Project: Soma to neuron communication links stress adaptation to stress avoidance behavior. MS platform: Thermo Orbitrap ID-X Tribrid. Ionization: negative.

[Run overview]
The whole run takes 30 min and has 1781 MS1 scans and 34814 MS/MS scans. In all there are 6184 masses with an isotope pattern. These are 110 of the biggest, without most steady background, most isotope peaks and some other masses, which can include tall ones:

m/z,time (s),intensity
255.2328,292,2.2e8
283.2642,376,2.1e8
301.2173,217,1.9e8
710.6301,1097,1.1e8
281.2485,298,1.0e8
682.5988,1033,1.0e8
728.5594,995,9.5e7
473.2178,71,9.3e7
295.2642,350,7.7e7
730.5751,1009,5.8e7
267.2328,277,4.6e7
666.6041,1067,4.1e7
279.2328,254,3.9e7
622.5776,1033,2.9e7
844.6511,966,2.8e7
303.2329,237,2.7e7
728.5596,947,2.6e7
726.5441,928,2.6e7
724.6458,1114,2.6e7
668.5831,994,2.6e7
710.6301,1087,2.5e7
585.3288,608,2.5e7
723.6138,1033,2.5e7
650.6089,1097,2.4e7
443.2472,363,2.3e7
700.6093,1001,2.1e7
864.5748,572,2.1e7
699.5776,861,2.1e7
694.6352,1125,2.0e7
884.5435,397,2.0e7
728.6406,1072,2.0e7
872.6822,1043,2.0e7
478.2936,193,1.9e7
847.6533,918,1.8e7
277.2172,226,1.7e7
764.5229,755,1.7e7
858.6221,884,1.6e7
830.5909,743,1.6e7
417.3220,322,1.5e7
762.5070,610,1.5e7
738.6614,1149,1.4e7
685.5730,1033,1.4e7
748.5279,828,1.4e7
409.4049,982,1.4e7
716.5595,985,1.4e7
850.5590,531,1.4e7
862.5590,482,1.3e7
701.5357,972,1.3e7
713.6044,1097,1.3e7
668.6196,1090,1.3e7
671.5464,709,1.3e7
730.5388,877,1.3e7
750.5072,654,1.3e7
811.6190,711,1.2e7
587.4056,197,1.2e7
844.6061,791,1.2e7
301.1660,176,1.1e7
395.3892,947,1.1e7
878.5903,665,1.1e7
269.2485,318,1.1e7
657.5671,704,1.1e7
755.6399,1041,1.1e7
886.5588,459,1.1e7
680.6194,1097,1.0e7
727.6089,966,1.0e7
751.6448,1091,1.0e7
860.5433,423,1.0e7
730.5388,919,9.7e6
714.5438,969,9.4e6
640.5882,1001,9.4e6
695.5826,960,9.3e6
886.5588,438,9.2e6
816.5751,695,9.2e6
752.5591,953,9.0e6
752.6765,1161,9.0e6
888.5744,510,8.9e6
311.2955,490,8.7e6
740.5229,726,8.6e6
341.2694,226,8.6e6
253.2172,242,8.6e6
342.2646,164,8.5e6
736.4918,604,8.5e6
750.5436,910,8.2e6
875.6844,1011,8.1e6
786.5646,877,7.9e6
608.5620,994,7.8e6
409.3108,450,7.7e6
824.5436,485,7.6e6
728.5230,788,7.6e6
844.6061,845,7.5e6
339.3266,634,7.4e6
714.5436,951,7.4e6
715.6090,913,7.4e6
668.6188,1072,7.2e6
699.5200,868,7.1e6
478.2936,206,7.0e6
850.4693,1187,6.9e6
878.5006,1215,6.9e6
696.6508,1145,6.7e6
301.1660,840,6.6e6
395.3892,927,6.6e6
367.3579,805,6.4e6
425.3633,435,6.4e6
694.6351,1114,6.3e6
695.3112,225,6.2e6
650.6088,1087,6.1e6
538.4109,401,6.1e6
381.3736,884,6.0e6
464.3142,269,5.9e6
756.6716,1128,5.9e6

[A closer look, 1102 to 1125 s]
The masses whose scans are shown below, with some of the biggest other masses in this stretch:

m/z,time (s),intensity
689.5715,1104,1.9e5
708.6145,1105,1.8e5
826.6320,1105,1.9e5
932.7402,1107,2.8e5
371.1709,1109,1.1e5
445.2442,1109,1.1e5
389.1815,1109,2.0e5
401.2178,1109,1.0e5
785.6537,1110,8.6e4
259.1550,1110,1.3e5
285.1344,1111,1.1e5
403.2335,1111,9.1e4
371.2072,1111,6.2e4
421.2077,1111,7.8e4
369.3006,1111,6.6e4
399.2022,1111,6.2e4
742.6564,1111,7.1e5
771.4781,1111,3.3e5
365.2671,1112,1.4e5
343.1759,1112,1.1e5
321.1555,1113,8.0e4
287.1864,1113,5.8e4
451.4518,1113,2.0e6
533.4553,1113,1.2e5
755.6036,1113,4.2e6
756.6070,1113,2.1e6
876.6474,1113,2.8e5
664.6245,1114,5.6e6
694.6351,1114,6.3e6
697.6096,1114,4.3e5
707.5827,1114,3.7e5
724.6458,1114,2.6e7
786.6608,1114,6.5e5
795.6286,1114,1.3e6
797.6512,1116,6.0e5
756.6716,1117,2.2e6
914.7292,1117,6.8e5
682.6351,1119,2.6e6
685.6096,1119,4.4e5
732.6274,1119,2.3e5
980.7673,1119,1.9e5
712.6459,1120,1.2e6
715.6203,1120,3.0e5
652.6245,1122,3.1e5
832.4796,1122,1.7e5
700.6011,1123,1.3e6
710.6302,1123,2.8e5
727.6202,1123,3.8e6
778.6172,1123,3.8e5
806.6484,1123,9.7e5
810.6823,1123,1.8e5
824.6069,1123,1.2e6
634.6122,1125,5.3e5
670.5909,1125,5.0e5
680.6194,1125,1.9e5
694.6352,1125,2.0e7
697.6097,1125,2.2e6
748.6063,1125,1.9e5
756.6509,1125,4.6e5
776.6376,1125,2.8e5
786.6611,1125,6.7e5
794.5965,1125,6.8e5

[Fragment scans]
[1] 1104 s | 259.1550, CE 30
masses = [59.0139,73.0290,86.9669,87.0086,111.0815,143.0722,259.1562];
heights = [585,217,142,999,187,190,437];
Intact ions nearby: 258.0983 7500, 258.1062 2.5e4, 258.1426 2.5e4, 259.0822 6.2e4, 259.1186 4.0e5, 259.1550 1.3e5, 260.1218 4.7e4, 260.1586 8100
The ion is C13H23O5-.

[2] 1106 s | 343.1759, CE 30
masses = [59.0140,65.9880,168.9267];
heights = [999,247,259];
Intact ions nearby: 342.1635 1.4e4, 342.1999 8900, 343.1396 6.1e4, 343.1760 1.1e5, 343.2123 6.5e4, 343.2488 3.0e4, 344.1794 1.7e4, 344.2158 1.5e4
The ion is C17H27O7-.

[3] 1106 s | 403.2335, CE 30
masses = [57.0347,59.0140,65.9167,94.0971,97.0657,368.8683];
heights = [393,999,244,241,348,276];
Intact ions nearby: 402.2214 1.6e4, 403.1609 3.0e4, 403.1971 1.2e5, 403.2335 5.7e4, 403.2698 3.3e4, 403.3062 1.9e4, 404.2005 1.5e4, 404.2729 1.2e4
Fragment formulas: 97.0657 C6H9O-, 59.0140 C2H3O2-, 57.0347 C3H5O-. The ion is C20H35O8-.

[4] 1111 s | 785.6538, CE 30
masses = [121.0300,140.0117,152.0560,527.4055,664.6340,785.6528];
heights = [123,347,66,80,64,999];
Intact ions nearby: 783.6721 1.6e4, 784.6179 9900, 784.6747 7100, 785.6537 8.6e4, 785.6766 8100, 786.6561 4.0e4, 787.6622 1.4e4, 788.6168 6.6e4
Peaks explained: 140.0117 C2H7NO4P-, 121.0300 C7H5O2-. Likely the lipid PE-Cer 43:1;O2 (C45H91N2O6P, [M-H]-).

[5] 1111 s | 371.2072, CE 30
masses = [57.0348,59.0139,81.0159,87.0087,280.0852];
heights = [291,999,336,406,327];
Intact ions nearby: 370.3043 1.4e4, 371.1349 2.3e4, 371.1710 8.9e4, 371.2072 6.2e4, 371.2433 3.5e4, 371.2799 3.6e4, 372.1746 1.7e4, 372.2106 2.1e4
The ion is C19H31O7-.

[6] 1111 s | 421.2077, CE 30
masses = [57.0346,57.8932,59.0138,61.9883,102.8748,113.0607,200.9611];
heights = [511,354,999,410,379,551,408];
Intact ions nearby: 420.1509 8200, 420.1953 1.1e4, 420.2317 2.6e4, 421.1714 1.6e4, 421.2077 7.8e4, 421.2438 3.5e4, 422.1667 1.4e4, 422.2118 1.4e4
Best ion formula, uncertain: C19H33O10-. Another ion of the same compound would help confirm this.

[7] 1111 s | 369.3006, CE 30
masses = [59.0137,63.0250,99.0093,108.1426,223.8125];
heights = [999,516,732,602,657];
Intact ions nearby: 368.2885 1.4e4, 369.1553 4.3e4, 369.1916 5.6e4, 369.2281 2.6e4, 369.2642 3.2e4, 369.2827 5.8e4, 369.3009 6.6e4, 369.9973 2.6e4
Fragment formulas: 99.0093 C4H3O3-, 59.0137 C2H3O2-. The ion is C22H41O4-.

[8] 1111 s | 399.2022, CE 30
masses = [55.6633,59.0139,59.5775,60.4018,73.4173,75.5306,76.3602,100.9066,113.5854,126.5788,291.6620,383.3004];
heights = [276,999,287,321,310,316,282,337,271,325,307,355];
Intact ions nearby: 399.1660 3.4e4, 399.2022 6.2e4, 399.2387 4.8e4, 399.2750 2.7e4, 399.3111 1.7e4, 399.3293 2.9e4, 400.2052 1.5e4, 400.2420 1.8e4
Best ion formula, uncertain: C20H31O8-. Much of the strong signal is not assigned to this ion. The spectrum may be mixed.

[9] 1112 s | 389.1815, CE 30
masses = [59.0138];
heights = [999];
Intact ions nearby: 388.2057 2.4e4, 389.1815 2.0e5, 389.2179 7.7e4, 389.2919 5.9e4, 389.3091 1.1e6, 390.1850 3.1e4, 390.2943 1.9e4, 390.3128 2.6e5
Best ion formula, uncertain: C18H29O9-. The spectrum may be mixed.

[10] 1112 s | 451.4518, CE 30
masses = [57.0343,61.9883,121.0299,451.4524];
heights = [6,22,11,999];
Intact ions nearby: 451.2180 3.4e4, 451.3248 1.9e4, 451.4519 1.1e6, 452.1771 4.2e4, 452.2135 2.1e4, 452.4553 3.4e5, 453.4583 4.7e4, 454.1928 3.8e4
The ion is C30H59O2-. A better scan would help confirm this.

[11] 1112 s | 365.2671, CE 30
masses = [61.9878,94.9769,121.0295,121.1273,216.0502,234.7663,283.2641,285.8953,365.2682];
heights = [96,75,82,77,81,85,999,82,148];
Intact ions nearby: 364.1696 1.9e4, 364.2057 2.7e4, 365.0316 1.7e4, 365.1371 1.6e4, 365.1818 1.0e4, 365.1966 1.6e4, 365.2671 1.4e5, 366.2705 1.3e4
Formula candidates: C20H36F3O2- 0.10.

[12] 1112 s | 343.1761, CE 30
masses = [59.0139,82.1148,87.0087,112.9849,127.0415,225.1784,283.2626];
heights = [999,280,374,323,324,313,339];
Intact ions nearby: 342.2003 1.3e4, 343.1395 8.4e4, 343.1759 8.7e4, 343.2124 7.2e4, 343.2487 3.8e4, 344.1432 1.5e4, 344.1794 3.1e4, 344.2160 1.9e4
Fragment formulas: 87.0087 C3H3O3-, 59.0139 C2H3O2-. Best ion formula, uncertain: C17H27O7-. The spectrum may be mixed.

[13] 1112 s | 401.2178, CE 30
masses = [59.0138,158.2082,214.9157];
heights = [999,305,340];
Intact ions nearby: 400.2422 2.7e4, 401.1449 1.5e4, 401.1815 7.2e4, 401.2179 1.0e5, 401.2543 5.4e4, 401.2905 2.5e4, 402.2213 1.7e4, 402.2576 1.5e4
Best ion formula, uncertain: C20H33O8-. The spectrum may be mixed.

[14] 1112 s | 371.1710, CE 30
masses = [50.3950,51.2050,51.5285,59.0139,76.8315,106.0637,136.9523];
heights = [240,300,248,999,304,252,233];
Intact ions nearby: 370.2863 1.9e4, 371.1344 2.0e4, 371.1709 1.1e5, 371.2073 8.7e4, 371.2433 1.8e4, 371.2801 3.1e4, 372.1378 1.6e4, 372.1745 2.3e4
The ion is C18H27O8-. A better scan would help confirm this. Much of the strong signal is not assigned to this ion. The spectrum may be mixed.

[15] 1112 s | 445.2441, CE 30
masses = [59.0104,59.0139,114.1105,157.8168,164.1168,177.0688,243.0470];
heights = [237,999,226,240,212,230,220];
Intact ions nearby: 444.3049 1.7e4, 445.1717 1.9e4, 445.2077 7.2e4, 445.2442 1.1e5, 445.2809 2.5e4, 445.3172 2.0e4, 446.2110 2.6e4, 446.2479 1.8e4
Best ion formula, uncertain: C22H37O9-. A better scan would help confirm this. The spectrum may be mixed.

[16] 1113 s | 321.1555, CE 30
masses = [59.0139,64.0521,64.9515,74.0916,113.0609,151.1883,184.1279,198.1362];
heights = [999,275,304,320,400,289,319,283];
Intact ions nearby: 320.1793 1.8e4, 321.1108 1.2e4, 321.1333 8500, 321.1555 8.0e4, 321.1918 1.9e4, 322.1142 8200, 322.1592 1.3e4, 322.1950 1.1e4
Best ion formula, uncertain: C14H25O8-. A better scan would help confirm this.

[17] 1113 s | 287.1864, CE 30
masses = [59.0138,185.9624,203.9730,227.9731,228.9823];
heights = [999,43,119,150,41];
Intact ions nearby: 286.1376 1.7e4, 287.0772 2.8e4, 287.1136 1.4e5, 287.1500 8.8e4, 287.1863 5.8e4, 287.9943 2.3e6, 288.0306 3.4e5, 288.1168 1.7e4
Best ion formula, uncertain: C15H27O5-. Another ion of the same compound would help confirm this. The spectrum may be mixed.

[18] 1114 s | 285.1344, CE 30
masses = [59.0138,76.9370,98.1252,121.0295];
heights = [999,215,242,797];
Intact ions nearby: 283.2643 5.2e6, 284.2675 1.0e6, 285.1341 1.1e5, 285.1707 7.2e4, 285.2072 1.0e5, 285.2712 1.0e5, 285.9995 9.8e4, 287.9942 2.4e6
Best ion formula, uncertain: C14H21O6-. The spectrum may be mixed.

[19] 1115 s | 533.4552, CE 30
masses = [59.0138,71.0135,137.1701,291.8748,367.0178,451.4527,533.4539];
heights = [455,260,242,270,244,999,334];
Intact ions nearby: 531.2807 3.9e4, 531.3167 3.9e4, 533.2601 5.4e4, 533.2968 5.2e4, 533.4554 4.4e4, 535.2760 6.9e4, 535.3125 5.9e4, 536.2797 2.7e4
Unassigned. The spectrum may be mixed.

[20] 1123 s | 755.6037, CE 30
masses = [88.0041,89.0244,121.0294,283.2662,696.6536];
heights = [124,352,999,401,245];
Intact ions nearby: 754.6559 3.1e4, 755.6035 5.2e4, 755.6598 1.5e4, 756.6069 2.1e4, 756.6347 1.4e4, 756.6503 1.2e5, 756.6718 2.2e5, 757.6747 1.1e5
Best ion formula, uncertain: C44H83O9-. A better scan would help confirm this.

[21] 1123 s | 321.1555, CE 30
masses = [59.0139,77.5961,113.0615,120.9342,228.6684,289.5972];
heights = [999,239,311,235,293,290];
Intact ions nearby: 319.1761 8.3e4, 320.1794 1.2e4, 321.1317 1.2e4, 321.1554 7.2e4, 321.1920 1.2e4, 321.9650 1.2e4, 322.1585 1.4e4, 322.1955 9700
Best ion formula, uncertain: C14H25O8-.

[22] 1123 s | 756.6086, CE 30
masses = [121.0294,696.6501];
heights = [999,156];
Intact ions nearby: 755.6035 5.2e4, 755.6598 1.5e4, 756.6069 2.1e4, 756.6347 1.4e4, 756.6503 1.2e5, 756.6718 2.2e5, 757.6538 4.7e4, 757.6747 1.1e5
Best ion formula, uncertain: C44H83O9-. The selected precursor is its M+1 isotope peak. The spectrum may be mixed.

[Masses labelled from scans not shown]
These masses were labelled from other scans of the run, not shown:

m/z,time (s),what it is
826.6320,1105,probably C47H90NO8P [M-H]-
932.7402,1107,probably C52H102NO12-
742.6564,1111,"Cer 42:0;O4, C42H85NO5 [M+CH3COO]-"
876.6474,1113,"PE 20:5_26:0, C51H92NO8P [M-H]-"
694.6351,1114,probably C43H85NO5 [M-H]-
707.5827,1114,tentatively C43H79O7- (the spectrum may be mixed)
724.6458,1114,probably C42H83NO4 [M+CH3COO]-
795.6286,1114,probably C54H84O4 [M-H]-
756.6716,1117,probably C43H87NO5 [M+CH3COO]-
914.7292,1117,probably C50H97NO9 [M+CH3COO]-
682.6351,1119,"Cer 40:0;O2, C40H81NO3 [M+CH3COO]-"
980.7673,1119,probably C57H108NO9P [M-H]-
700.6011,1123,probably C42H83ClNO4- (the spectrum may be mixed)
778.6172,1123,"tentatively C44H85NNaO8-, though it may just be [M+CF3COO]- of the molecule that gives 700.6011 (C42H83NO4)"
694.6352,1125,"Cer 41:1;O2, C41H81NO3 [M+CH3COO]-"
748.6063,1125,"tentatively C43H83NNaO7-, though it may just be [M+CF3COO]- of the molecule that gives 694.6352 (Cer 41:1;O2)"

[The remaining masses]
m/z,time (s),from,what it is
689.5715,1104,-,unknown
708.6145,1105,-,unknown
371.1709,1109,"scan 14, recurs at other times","probably C18H27O8- (the spectrum may be mixed) (perhaps background, or a peak's tail)"
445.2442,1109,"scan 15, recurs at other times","tentatively C22H37O9- (the spectrum may be mixed) (perhaps background, or a peak's tail)"
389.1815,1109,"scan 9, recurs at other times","tentatively C18H29O9- (the spectrum may be mixed) (perhaps background, or a peak's tail)"
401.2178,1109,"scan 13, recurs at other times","tentatively C20H33O8- (the spectrum may be mixed) (perhaps background, or a peak's tail)"
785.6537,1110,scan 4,"likely PE-Cer 43:1;O2, C45H91N2O6P [M-H]-"
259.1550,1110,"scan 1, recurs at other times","C13H23O5- (perhaps background, or a peak's tail)"
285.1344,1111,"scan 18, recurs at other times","tentatively C14H21O6- (the spectrum may be mixed) (perhaps background, or a peak's tail)"
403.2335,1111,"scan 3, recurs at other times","C20H35O8- (perhaps background, or a peak's tail)"
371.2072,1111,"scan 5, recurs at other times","C19H31O7- (perhaps background, or a peak's tail)"
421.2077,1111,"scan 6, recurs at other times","tentatively C19H33O10- (perhaps background, or a peak's tail)"
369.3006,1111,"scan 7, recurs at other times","C22H41O4- (perhaps background, or a peak's tail)"
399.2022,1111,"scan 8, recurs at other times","tentatively C20H31O8- (the spectrum may be mixed) (perhaps background, or a peak's tail)"
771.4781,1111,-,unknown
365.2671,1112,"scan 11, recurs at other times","unknown (perhaps background, or a peak's tail)"
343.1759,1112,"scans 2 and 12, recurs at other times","C17H27O7- (perhaps background, or a peak's tail)"
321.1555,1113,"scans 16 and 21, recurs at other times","tentatively C14H25O8- (perhaps background, or a peak's tail)"
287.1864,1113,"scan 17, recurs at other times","tentatively C15H27O5- (the spectrum may be mixed) (perhaps background, or a peak's tail)"
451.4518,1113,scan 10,probably C30H59O2-
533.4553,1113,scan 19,unknown
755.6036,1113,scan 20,tentatively C44H83O9-
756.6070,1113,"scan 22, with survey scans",probably an isotope peak of 755.6036
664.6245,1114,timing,probably [M-H]- of the molecule that gives 724.6458 (C42H83NO4)
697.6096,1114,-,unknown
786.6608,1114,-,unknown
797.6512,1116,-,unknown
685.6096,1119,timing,probably [M+NO3]- of the molecule that gives 682.6351 (Cer 40:0;O2)
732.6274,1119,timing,probably [M+Cl]- of the molecule that gives 756.6716 (C43H87NO5)
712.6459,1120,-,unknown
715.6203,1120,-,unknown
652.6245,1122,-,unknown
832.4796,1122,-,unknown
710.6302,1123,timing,probably [M+HCOO]- of the molecule that gives 700.6011 (C42H83NO4)
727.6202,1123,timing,probably [M+NO3]- of the molecule that gives 700.6011 (C42H83NO4)
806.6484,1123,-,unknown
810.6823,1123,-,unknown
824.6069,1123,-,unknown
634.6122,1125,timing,probably [M-H]- of the molecule that gives 694.6352 (Cer 41:1;O2)
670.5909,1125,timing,probably [M+Cl]- of the molecule that gives 694.6352 (Cer 41:1;O2)
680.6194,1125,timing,probably [M+HCOO]- of the molecule that gives 694.6352 (Cer 41:1;O2)
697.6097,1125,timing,probably [M+NO3]- of the molecule that gives 694.6352 (Cer 41:1;O2)
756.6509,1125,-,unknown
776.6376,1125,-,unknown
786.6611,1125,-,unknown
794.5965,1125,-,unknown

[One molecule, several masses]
- At 1114 s, 2 masses probably come from one molecule, C42H83NO4: 724.6458 [M+CH3COO]- and 664.6245 [M-H]-.
- At 1117 s, 2 masses probably come from one molecule, C43H87NO5: 756.6716 [M+CH3COO]- and 732.6274 [M+Cl]-.
- At 1119 s, 2 masses probably come from one molecule, Cer 40:0;O2 (C40H81NO3): 682.6351 [M+CH3COO]- and 685.6096 [M+NO3]-.
- At 1123 s, 3 masses probably come from one molecule, C42H83NO4: 700.6011 [M+Cl]-, 710.6302 [M+HCOO]- and 727.6202 [M+NO3]-.
- At 1125 s, 5 masses probably come from one molecule, Cer 41:1;O2 (C41H81NO3): 694.6352 [M+CH3COO]-, 634.6122 [M-H]-, 680.6194 [M+HCOO]-, 670.5909 [M+Cl]- and 697.6097 [M+NO3]-.